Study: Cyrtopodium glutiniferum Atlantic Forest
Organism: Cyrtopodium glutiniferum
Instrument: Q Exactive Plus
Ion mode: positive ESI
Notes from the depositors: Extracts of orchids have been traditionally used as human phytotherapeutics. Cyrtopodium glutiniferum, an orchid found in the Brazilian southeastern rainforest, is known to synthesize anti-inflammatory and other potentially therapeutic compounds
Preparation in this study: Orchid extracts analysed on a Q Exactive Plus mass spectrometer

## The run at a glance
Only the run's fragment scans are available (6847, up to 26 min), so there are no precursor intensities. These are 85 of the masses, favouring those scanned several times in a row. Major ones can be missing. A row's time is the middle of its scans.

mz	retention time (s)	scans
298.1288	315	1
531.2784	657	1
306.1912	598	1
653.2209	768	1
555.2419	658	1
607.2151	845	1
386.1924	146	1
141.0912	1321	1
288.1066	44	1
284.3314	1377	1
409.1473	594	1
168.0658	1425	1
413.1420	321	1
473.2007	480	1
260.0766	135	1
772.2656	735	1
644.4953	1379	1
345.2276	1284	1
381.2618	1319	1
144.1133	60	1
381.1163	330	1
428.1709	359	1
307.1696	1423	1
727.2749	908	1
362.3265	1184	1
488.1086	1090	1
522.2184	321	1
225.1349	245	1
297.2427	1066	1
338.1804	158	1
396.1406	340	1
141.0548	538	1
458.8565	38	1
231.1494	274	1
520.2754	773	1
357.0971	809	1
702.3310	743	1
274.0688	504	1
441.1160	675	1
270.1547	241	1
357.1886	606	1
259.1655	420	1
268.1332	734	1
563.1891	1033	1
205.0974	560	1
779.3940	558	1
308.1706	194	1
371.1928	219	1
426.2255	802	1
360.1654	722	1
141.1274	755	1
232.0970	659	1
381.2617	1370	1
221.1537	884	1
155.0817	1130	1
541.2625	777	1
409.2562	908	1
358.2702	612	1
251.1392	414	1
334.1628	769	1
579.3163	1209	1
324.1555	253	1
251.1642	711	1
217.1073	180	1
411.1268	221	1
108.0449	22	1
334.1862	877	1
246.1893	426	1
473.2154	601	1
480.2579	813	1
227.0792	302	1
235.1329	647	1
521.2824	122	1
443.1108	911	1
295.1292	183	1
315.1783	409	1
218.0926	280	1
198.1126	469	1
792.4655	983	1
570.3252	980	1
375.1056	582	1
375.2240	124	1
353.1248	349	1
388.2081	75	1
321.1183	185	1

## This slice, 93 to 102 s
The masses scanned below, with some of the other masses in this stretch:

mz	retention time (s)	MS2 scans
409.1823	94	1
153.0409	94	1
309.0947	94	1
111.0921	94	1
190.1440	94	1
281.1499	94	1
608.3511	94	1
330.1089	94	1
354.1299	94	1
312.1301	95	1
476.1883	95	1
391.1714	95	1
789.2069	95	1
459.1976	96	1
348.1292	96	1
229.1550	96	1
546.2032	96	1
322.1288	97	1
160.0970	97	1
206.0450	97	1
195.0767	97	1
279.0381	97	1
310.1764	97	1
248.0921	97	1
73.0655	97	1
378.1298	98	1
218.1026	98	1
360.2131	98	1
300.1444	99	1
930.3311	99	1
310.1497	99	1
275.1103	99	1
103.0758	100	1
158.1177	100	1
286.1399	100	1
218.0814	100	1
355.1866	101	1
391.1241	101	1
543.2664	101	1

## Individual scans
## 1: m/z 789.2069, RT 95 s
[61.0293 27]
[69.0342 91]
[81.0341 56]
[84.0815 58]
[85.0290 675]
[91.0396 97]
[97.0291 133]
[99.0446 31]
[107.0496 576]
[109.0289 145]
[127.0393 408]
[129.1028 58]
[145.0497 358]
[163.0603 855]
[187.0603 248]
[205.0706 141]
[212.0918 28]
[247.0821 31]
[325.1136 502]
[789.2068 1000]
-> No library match. No confident formula. By mass alone: 129.1028 C6H13N2O+, 127.0393 C6H7O3+, 109.0289 C6H5O2+, 107.0496 C7H7O+, 97.0291 C5H5O2+, 91.0396 C3H7O3+, 85.0290 C4H5O2+, 84.0815 C5H10N+, 81.0341 C5H5O+, 69.0342 C4H5O+.

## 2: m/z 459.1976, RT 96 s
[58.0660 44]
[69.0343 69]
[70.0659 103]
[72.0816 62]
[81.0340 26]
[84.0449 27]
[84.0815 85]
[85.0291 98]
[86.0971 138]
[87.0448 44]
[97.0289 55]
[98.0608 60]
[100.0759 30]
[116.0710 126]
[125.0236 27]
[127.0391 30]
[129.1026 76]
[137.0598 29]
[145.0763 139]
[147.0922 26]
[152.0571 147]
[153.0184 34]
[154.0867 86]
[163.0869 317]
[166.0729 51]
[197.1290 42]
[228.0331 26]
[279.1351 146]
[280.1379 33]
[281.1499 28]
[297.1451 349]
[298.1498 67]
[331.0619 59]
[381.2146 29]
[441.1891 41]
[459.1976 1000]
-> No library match. No confident formula. Neutral losses: H2O to 441.1891, C6H10O5 to 297.1451, C6H12O6 to 279.1351. By mass alone: 166.0729 C6H8N5O+, 163.0869 C9H11N2O+, 154.0867 C8H12NO2+, 147.0922 C9H11N2+, 145.0763 C9H9N2+, 129.1026 C6H13N2O+, 127.0391 C6H7O3+, 125.0236 C6H5O3+, 116.0710 C5H10NO2+, 100.0759 C5H10NO+, 98.0608 C5H8NO+, 97.0289 C5H5O2+, 87.0448 C4H7O2+, 86.0971 C5H12N+, 85.0291 C4H5O2+, 84.0815 C5H10N+, 84.0449 C4H6NO+, 81.0340 C5H5O+.

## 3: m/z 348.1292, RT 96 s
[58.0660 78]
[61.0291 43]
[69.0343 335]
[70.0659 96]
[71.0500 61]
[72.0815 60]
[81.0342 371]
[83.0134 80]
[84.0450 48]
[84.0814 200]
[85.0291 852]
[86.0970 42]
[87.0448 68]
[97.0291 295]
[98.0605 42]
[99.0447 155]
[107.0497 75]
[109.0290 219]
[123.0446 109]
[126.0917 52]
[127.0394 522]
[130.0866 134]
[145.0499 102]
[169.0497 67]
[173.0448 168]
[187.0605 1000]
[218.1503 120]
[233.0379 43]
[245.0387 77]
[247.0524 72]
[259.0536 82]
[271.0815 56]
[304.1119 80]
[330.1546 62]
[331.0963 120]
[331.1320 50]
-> The ion is C14H22NO9+. Confidence 0.99.
Assigned peaks: 61.0291 = C2H5O2+ | 69.0343 = C4H5O+ | 71.0500 = C4H7O+ | 81.0342 = C5H5O+ | 83.0134 = C4H3O2+ | 85.0291 = C4H5O2+ | 87.0448 = C4H7O2+ | 97.0291 = C5H5O2+ | 99.0447 = C5H7O2+ | 107.0497 = C7H7O+ | 109.0290 = C6H5O2+ | 123.0446 = C7H7O2+ | 127.0394 = C6H7O3+ | 145.0499 = C6H9O4+ | 169.0497 = C8H9O4+ loss of C6H13NO5 | 173.0448 = C7H9O5+ loss of C7H13NO4 | 187.0605 = C8H11O5+ loss of C6H11NO4 | 271.0815 = C12H15O7+ loss of C2H7NO2

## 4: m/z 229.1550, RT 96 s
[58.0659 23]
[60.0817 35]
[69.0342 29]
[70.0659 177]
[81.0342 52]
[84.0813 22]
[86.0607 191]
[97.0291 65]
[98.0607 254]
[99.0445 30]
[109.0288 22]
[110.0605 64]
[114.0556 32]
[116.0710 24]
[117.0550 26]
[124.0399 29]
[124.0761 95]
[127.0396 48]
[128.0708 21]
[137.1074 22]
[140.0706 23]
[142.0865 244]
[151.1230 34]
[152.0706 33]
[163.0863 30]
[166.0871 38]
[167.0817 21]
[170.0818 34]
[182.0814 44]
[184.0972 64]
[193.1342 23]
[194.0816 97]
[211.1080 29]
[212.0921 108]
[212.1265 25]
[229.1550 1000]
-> Tentative composition C11H21N2O3+. Confidence 0.59.
Assigned peaks: 58.0659 = C3H8N+ loss of C8H13NO3 | 60.0817 = C3H10N+ loss of C8H11NO3 | 69.0342 = C4H5O+ loss of C7H16N2O2 | 70.0659 = C4H8N+ loss of C7H13NO3 | 81.0342 = C5H5O+ loss of C6H16N2O2 | 84.0813 = C5H10N+ loss of C6H11NO3 | 86.0607 = C4H8NO+ loss of C7H13NO2 | 97.0291 = C5H5O2+ loss of C6H16N2O | 98.0607 = C5H8NO+ loss of C6H13NO2 | 99.0445 = C5H7O2+ loss of C6H14N2O | 109.0288 = C6H5O2+ | 110.0605 = C6H8NO+ loss of C5H13NO2 | 114.0556 = C5H8NO2+ loss of C6H13NO | 116.0710 = C5H10NO2+ loss of C6H11NO | 117.0550 = C5H9O3+ loss of C6H12N2 | 124.0399 = C6H6NO2+ | 124.0761 = C7H10NO+ loss of C4H11NO2 | 127.0396 = C6H7O3+ loss of C5H14N2 | 128.0708 = C6H10NO2+ loss of C5H11NO | 137.1074 = C8H13N2+ loss of C3H8O3 | 140.0706 = C7H10NO2+ loss of C4H11NO | 142.0865 = C7H12NO2+ loss of C4H9NO | 151.1230 = C9H15N2+ loss of C2H6O3 | 152.0706 = C8H10NO2+ | 163.0863 = C9H11N2O+ | 166.0871 = C9H12NO2+ | 167.0817 = C8H11N2O2+ | 170.0818 = C8H12NO3+ loss of C3H9N | 184.0972 = C9H14NO3+ loss of C2H7N | 193.1342 = C11H17N2O+ loss of 2 H2O | 229.1550 = C11H21N2O3+ (precursor)

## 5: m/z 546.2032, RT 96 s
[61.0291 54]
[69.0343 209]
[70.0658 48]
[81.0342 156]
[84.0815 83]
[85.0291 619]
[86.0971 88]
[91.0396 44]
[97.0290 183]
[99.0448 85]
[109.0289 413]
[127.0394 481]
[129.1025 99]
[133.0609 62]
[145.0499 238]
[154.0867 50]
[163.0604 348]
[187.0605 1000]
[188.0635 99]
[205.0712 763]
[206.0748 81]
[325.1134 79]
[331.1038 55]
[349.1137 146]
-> Ion C20H36NO16+, likely [M+NH4]+ of C20H32O16; structure open. Confidence 0.93.
Assigned peaks: 61.0291 = C2H5O2+ | 69.0343 = C4H5O+ | 81.0342 = C5H5O+ | 85.0291 = C4H5O2+ | 91.0396 = C3H7O3+ | 97.0290 = C5H5O2+ | 99.0448 = C5H7O2+ | 109.0289 = C6H5O2+ | 127.0394 = C6H7O3+ | 145.0499 = C6H9O4+ | 154.0867 = C8H12NO2+ | 163.0604 = C6H11O5+ | 187.0605 = C8H11O5+ | 205.0712 = C8H13O6+ | 325.1134 = C12H21O10+ | 349.1137 = C14H21O10+ loss of C6H15NO6

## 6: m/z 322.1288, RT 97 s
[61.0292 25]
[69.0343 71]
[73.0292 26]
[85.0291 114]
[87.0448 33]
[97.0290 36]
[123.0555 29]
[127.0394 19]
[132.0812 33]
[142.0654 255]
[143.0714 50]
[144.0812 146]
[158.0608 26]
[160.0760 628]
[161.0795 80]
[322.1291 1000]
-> Ion C16H20NO6+, likely [M+H]+ of C16H19NO6; structure open. Confidence 0.87.
Assigned peaks: 69.0343 = C4H5O+ | 73.0292 = C3H5O2+ | 85.0291 = C4H5O2+ | 87.0448 = C4H7O2+ | 97.0290 = C5H5O2+ | 132.0812 = C9H10N+ loss of C7H10O6 | 142.0654 = C10H8N+ loss of C6H12O6 | 144.0812 = C10H10N+ loss of C6H10O6 | 158.0608 = C10H8NO+ loss of C6H12O5 | 160.0760 = C10H10NO+ loss of C6H10O5 | 322.1291 = C16H20NO6+ (precursor)

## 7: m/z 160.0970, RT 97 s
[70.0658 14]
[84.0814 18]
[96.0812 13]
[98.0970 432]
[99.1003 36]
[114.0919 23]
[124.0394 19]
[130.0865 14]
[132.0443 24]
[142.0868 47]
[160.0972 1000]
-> Ion C7H14NO3+, likely [M+H]+ of C7H13NO3; structure open. Confidence 0.89.
Assigned peaks: 84.0814 = C5H10N+ loss of C2H4O3 | 98.0970 = C6H12N+ loss of CH2O3 | 114.0919 = C6H12NO+ loss of CH2O2 | 142.0868 = C7H12NO2+ loss of H2O | 160.0972 = C7H14NO3+ (precursor)
Ranked candidates for C7H13NO3 [M+H]+: 0.10 7-amino-3-oxoheptanoic acid, NCCCCC(=O)CC(=O)O | 0.90 not listed

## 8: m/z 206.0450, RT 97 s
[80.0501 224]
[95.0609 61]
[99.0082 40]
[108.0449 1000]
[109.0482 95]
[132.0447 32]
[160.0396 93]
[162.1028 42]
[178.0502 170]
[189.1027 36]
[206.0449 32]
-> The ion is C10H8NO4+. Confidence 0.99.
Assigned peaks: 108.0449 = C6H6NO+ loss of C4H2O3 | 160.0396 = C9H6NO2+ loss of CH2O2 | 178.0502 = C9H8NO3+ loss of CO | 206.0449 = C10H8NO4+ (precursor)

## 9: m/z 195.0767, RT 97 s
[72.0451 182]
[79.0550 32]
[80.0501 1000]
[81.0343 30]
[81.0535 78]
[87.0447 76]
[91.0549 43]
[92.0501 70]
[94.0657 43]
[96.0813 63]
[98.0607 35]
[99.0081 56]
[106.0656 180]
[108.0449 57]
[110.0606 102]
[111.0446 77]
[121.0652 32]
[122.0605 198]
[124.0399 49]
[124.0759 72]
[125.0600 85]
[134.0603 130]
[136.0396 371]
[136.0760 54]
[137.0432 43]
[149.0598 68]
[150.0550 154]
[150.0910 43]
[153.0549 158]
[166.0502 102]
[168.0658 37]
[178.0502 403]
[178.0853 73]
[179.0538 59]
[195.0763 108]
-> The ion is C9H11N2O3+. Confidence 0.98.
Assigned peaks: 72.0451 = C3H6NO+ loss of C6H5NO2 | 80.0501 = C5H6N+ loss of C4H5NO3 | 87.0447 = C4H7O2+ loss of C5H4N2O | 91.0549 = C7H7+ loss of C2H4N2O3 | 92.0501 = C6H6N+ loss of C3H5NO3 | 94.0657 = C6H8N+ loss of C3H3NO3 | 96.0813 = C6H10N+ loss of C3HNO3 | 99.0081 = C4H3O3+ loss of C5H8N2 | 106.0656 = C7H8N+ loss of C2H3NO3 | 108.0449 = C6H6NO+ loss of C3H5NO2 | 110.0606 = C6H8NO+ loss of C3H3NO2 | 111.0446 = C6H7O2+ loss of C3H4N2O | 122.0605 = C7H8NO+ loss of C2H3NO2 | 124.0399 = C6H6NO2+ loss of C3H5NO | 124.0759 = C7H10NO+ loss of C2HNO2 | 125.0600 = C7H9O2+ loss of C2H2N2O | 134.0603 = C8H8NO+ loss of CH3NO2 | 136.0396 = C7H6NO2+ loss of C2H5NO | 136.0760 = C8H10NO+ loss of CHNO2 | 150.0550 = C8H8NO2+ loss of CH3NO | 153.0549 = C8H9O3+ loss of CH2N2 | 166.0502 = C8H8NO3+ loss of CH3N | 178.0502 = C9H8NO3+ loss of NH3 | 195.0763 = C9H11N2O3+ (precursor)

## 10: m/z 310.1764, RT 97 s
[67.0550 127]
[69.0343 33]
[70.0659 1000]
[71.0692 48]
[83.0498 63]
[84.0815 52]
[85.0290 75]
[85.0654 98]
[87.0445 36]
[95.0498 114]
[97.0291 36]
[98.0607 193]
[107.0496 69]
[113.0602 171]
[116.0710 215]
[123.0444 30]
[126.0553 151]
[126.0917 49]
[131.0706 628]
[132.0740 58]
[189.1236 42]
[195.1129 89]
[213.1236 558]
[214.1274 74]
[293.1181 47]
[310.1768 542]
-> Ion C15H24N3O4+, likely [M+H]+ of C15H23N3O4; structure open. Confidence 1.00.
Assigned peaks: 67.0550 = C5H7+ | 70.0659 = C4H8N+ | 83.0498 = C5H7O+ | 84.0815 = C5H10N+ | 85.0290 = C4H5O2+ | 85.0654 = C5H9O+ | 95.0498 = C6H7O+ | 98.0607 = C5H8NO+ | 107.0496 = C7H7O+ | 113.0602 = C6H9O2+ loss of C9H15N3O2 | 116.0710 = C5H10NO2+ loss of C10H14N2O2 | 126.0553 = C6H8NO2+ loss of C9H16N2O2 | 126.0917 = C7H12NO+ loss of C8H12N2O3 | 131.0706 = C6H11O3+ loss of C9H13N3O | 189.1236 = C8H17N2O3+ loss of C7H7NO | 195.1129 = C10H15N2O2+ loss of C5H9NO2 | 213.1236 = C10H17N2O3+ loss of C5H7NO | 310.1768 = C15H24N3O4+ (precursor)
Ranked candidates for C15H23N3O4 [M+H]+: 0.50 Pro-Pro-Pro, O=C(O)C1CCCN1C(=O)C1CCCN1C(=O)C1CCCN1 | 0.50 not listed

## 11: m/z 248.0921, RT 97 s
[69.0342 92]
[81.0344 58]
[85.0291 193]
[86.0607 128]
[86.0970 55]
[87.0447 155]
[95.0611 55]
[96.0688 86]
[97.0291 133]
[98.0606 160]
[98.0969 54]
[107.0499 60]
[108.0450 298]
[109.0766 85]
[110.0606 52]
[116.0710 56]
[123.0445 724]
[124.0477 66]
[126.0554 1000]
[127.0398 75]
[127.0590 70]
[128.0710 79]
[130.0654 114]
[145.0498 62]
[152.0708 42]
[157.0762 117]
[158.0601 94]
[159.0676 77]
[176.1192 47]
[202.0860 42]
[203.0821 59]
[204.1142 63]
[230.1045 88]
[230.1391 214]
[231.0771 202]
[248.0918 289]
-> Tentative composition C13H14NO4+. Confidence 0.79.
Assigned peaks: 69.0342 = C4H5O+ loss of C9H9NO3 | 81.0344 = C5H5O+ loss of C8H9NO3 | 85.0291 = C4H5O2+ loss of C9H9NO2 | 86.0607 = C4H8NO+ loss of C9H6O3 | 87.0447 = C4H7O2+ loss of C9H7NO2 | 97.0291 = C5H5O2+ loss of C8H9NO2 | 98.0606 = C5H8NO+ loss of C8H6O3 | 107.0499 = C7H7O+ loss of C6H7NO3 | 108.0450 = C6H6NO+ loss of C7H8O3 | 110.0606 = C6H8NO+ loss of C7H6O3 | 116.0710 = C5H10NO2+ loss of C8H4O2 | 123.0445 = C7H7O2+ loss of C6H7NO2 | 126.0554 = C6H8NO2+ loss of C7H6O2 | 127.0398 = C6H7O3+ loss of C7H7NO | 128.0710 = C6H10NO2+ loss of C7H4O2 | 130.0654 = C9H8N+ loss of C4H6O4 | 145.0498 = C6H9O4+ loss of C7H5N | 152.0708 = C8H10NO2+ loss of C5H4O2 | 158.0601 = C10H8NO+ loss of C3H6O3 | 248.0918 = C13H14NO4+ (precursor)

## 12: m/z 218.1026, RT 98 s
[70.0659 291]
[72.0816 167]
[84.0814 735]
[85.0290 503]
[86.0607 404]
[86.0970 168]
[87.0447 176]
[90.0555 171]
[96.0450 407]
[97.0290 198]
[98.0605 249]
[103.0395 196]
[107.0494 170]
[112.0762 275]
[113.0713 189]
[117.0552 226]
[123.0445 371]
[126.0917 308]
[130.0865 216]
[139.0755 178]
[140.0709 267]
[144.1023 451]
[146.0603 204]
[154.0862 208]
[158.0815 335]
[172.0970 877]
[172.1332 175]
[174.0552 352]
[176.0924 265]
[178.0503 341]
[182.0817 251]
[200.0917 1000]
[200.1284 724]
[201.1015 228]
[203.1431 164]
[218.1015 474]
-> Ion C9H16NO5+, likely [M+H]+ of C9H15NO5; structure open. Confidence 0.92.
Assigned peaks: 70.0659 = C4H8N+ loss of C5H8O5 | 72.0816 = C4H10N+ loss of C5H6O5 | 84.0814 = C5H10N+ loss of C4H6O5 | 85.0290 = C4H5O2+ loss of C5H11NO3 | 86.0607 = C4H8NO+ loss of C5H8O4 | 86.0970 = C5H12N+ loss of C4H4O5 | 87.0447 = C4H7O2+ loss of C5H9NO3 | 90.0555 = C3H8NO2+ loss of C6H8O3 | 96.0450 = C5H6NO+ loss of C4H10O4 | 97.0290 = C5H5O2+ loss of C4H11NO3 | 98.0605 = C5H8NO+ loss of C4H8O4 | 103.0395 = C4H7O3+ loss of C5H9NO2 | 107.0494 = C7H7O+ | 112.0762 = C6H10NO+ loss of C3H6O4 | 117.0552 = C5H9O3+ loss of C4H7NO2 | 123.0445 = C7H7O2+ | 126.0917 = C7H12NO+ loss of C2H4O4 | 130.0865 = C6H12NO2+ loss of C3H4O3 | 139.0755 = C8H11O2+ loss of CH5NO3 | 140.0709 = C7H10NO2+ loss of C2H6O3 | 144.1023 = C7H14NO2+ loss of C2H2O3 | 146.0603 = C9H8NO+ | 154.0862 = C8H12NO2+ loss of CH2O2 + H2O | 158.0815 = C7H12NO3+ loss of C2H4O2 | 172.0970 = C8H14NO3+ loss of CH2O2 | 176.0924 = C7H14NO4+ loss of C2H2O | 182.0817 = C9H12NO3+ loss of 2 H2O | 200.0917 = C9H14NO4+ loss of H2O | 218.1015 = C9H16NO5+ (precursor)

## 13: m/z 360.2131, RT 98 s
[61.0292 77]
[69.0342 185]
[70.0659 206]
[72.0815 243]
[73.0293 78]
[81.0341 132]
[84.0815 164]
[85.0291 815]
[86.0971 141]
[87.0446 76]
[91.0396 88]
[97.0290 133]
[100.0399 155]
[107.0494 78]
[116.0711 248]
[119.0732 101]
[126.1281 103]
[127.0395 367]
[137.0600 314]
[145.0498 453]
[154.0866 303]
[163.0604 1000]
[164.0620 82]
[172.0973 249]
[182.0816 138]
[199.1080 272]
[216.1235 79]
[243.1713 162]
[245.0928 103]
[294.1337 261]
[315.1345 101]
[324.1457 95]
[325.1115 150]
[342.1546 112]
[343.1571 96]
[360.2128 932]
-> Tentative composition C16H30N3O6+. Confidence 0.57.
Assigned peaks: 61.0292 = C2H5O2+ | 69.0342 = C4H5O+ | 70.0659 = C4H8N+ | 72.0815 = C4H10N+ | 73.0293 = C3H5O2+ | 81.0341 = C5H5O+ | 84.0815 = C5H10N+ | 85.0291 = C4H5O2+ | 86.0971 = C5H12N+ | 87.0446 = C4H7O2+ | 91.0396 = C3H7O3+ | 97.0290 = C5H5O2+ | 100.0399 = C4H6NO2+ | 107.0494 = C7H7O+ | 116.0711 = C5H10NO2+ | 119.0732 = C8H9N+• | 126.1281 = C8H16N+ | 127.0395 = C6H7O3+ | 137.0600 = C8H9O2+ | 145.0498 = C6H9O4+ | 154.0866 = C8H12NO2+ | 163.0604 = C6H11O5+ loss of C10H19N3O | 172.0973 = C8H14NO3+ loss of C8H16N2O3 | 182.0816 = C9H12NO3+ loss of C7H18N2O3 | 199.1080 = C9H15N2O3+ loss of C7H15NO3 | 216.1235 = C10H18NO4+ loss of C6H12N2O2 | 243.1713 = C12H23N2O3+ loss of C4H7NO3 | 360.2128 = C16H30N3O6+ (precursor)

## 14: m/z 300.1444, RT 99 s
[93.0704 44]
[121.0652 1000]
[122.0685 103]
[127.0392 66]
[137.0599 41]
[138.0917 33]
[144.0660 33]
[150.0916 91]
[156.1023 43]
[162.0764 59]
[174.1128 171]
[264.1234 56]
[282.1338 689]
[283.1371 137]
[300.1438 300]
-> Ion C14H22NO6+, likely [M+H]+ of C14H21NO6; structure open. Confidence 0.98.
Assigned peaks: 93.0704 = C7H9+ | 121.0652 = C8H9O+ loss of C6H13NO5 | 127.0392 = C6H7O3+ loss of C8H15NO3 | 137.0599 = C8H9O2+ loss of C6H13NO4 | 150.0916 = C9H12NO+ loss of C5H10O5 | 156.1023 = C8H14NO2+ loss of C6H8O4 | 162.0764 = C6H12NO4+ loss of C8H10O2 | 174.1128 = C8H16NO3+ loss of C6H6O3 | 264.1234 = C14H18NO4+ loss of 2 H2O | 300.1438 = C14H22NO6+ (precursor)
Ranked candidates for C14H21NO6 [M+H]+: 0.06 Oc1ccc(CCNCC2(O)OCC(O)C(O)C2O)cc1 (in silico) | 0.05 OCC1OC(O)(CNCCc2ccc(O)cc2)C(O)C1O (in silico) | 0.89 not listed

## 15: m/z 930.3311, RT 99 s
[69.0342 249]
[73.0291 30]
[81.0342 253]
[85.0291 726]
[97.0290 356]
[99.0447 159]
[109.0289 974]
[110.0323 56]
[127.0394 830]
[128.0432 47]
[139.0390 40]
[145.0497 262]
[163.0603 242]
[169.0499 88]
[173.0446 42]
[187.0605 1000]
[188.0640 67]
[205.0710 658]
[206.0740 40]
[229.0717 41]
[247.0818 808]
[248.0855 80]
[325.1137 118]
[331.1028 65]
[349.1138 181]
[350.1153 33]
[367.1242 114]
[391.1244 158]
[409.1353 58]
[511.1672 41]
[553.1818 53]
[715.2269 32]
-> Ion C34H60NO28+, likely [M+NH4]+ of C34H56O28; structure open. Confidence 0.93.
Assigned peaks: 69.0342 = C4H5O+ | 81.0342 = C5H5O+ | 85.0291 = C4H5O2+ | 97.0290 = C5H5O2+ | 99.0447 = C5H7O2+ | 109.0289 = C6H5O2+ | 127.0394 = C6H7O3+ | 139.0390 = C7H7O3+ | 145.0497 = C6H9O4+ | 163.0603 = C6H11O5+ | 169.0499 = C8H9O4+ | 173.0446 = C7H9O5+ | 187.0605 = C8H11O5+ | 205.0710 = C8H13O6+ | 229.0717 = C10H13O6+ | 247.0818 = C10H15O7+ | 325.1137 = C12H21O10+ | 349.1138 = C14H21O10+ | 367.1242 = C14H23O11+ | 391.1244 = C16H23O11+ | 409.1353 = C16H25O12+ | 511.1672 = C20H31O15+

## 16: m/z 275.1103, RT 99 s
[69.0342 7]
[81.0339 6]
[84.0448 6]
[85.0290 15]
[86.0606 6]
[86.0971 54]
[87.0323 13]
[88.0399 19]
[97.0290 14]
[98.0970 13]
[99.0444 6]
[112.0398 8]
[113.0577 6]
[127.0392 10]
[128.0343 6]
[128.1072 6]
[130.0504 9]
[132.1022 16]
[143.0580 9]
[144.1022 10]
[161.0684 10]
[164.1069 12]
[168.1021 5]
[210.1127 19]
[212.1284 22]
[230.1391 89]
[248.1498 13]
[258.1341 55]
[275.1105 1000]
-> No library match. No confident formula. By mass alone: 144.1022 C7H14NO2+, 132.1022 C6H14NO2+, 130.0504 C5H8NO3+, 128.1072 C7H14NO+, 128.0343 C5H6NO3+, 112.0398 C5H6NO2+, 99.0444 C5H7O2+, 98.0970 C6H12N+, 97.0290 C5H5O2+, 88.0399 C3H6NO2+, 86.0971 C5H12N+, 86.0606 C4H8NO+, 85.0290 C4H5O2+, 84.0448 C4H6NO+, 81.0339 C5H5O+, 69.0342 C4H5O+.

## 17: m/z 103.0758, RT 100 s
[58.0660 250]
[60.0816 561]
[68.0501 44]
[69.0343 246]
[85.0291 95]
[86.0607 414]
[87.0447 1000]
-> Tentative composition C5H11O2+. Confidence 0.68.
Assigned peaks: 69.0343 = C4H5O+ | 87.0447 = C4H7O2+ loss of CH4

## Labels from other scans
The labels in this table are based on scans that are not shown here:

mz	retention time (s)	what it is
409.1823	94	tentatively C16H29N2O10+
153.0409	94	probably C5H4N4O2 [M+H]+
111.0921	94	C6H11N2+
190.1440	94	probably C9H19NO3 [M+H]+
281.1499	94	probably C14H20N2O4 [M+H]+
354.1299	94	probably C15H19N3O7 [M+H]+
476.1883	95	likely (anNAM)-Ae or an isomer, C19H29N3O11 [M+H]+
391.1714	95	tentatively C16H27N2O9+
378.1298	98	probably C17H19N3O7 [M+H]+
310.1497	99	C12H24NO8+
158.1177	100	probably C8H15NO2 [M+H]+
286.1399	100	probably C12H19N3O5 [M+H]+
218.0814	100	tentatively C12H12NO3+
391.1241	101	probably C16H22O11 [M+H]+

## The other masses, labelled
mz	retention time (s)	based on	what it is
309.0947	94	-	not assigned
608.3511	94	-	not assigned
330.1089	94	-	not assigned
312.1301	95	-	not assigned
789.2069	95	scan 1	not assigned
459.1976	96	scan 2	not assigned
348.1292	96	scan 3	C14H22NO9+
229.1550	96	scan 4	tentatively C11H21N2O3+
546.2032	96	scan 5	probably C20H32O16 [M+NH4]+
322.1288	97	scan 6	probably C16H19NO6 [M+H]+
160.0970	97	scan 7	probably C7H13NO3 [M+H]+
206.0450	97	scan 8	C10H8NO4+
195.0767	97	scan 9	C9H11N2O3+
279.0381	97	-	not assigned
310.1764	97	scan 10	probably C15H23N3O4 [M+H]+
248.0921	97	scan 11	tentatively C13H14NO4+
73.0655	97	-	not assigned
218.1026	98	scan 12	probably C9H15NO5 [M+H]+
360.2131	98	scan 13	tentatively C16H30N3O6+
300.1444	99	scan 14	probably C14H21NO6 [M+H]+
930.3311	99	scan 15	probably C34H56O28 [M+NH4]+
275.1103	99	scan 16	not assigned
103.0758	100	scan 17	tentatively C5H11O2+
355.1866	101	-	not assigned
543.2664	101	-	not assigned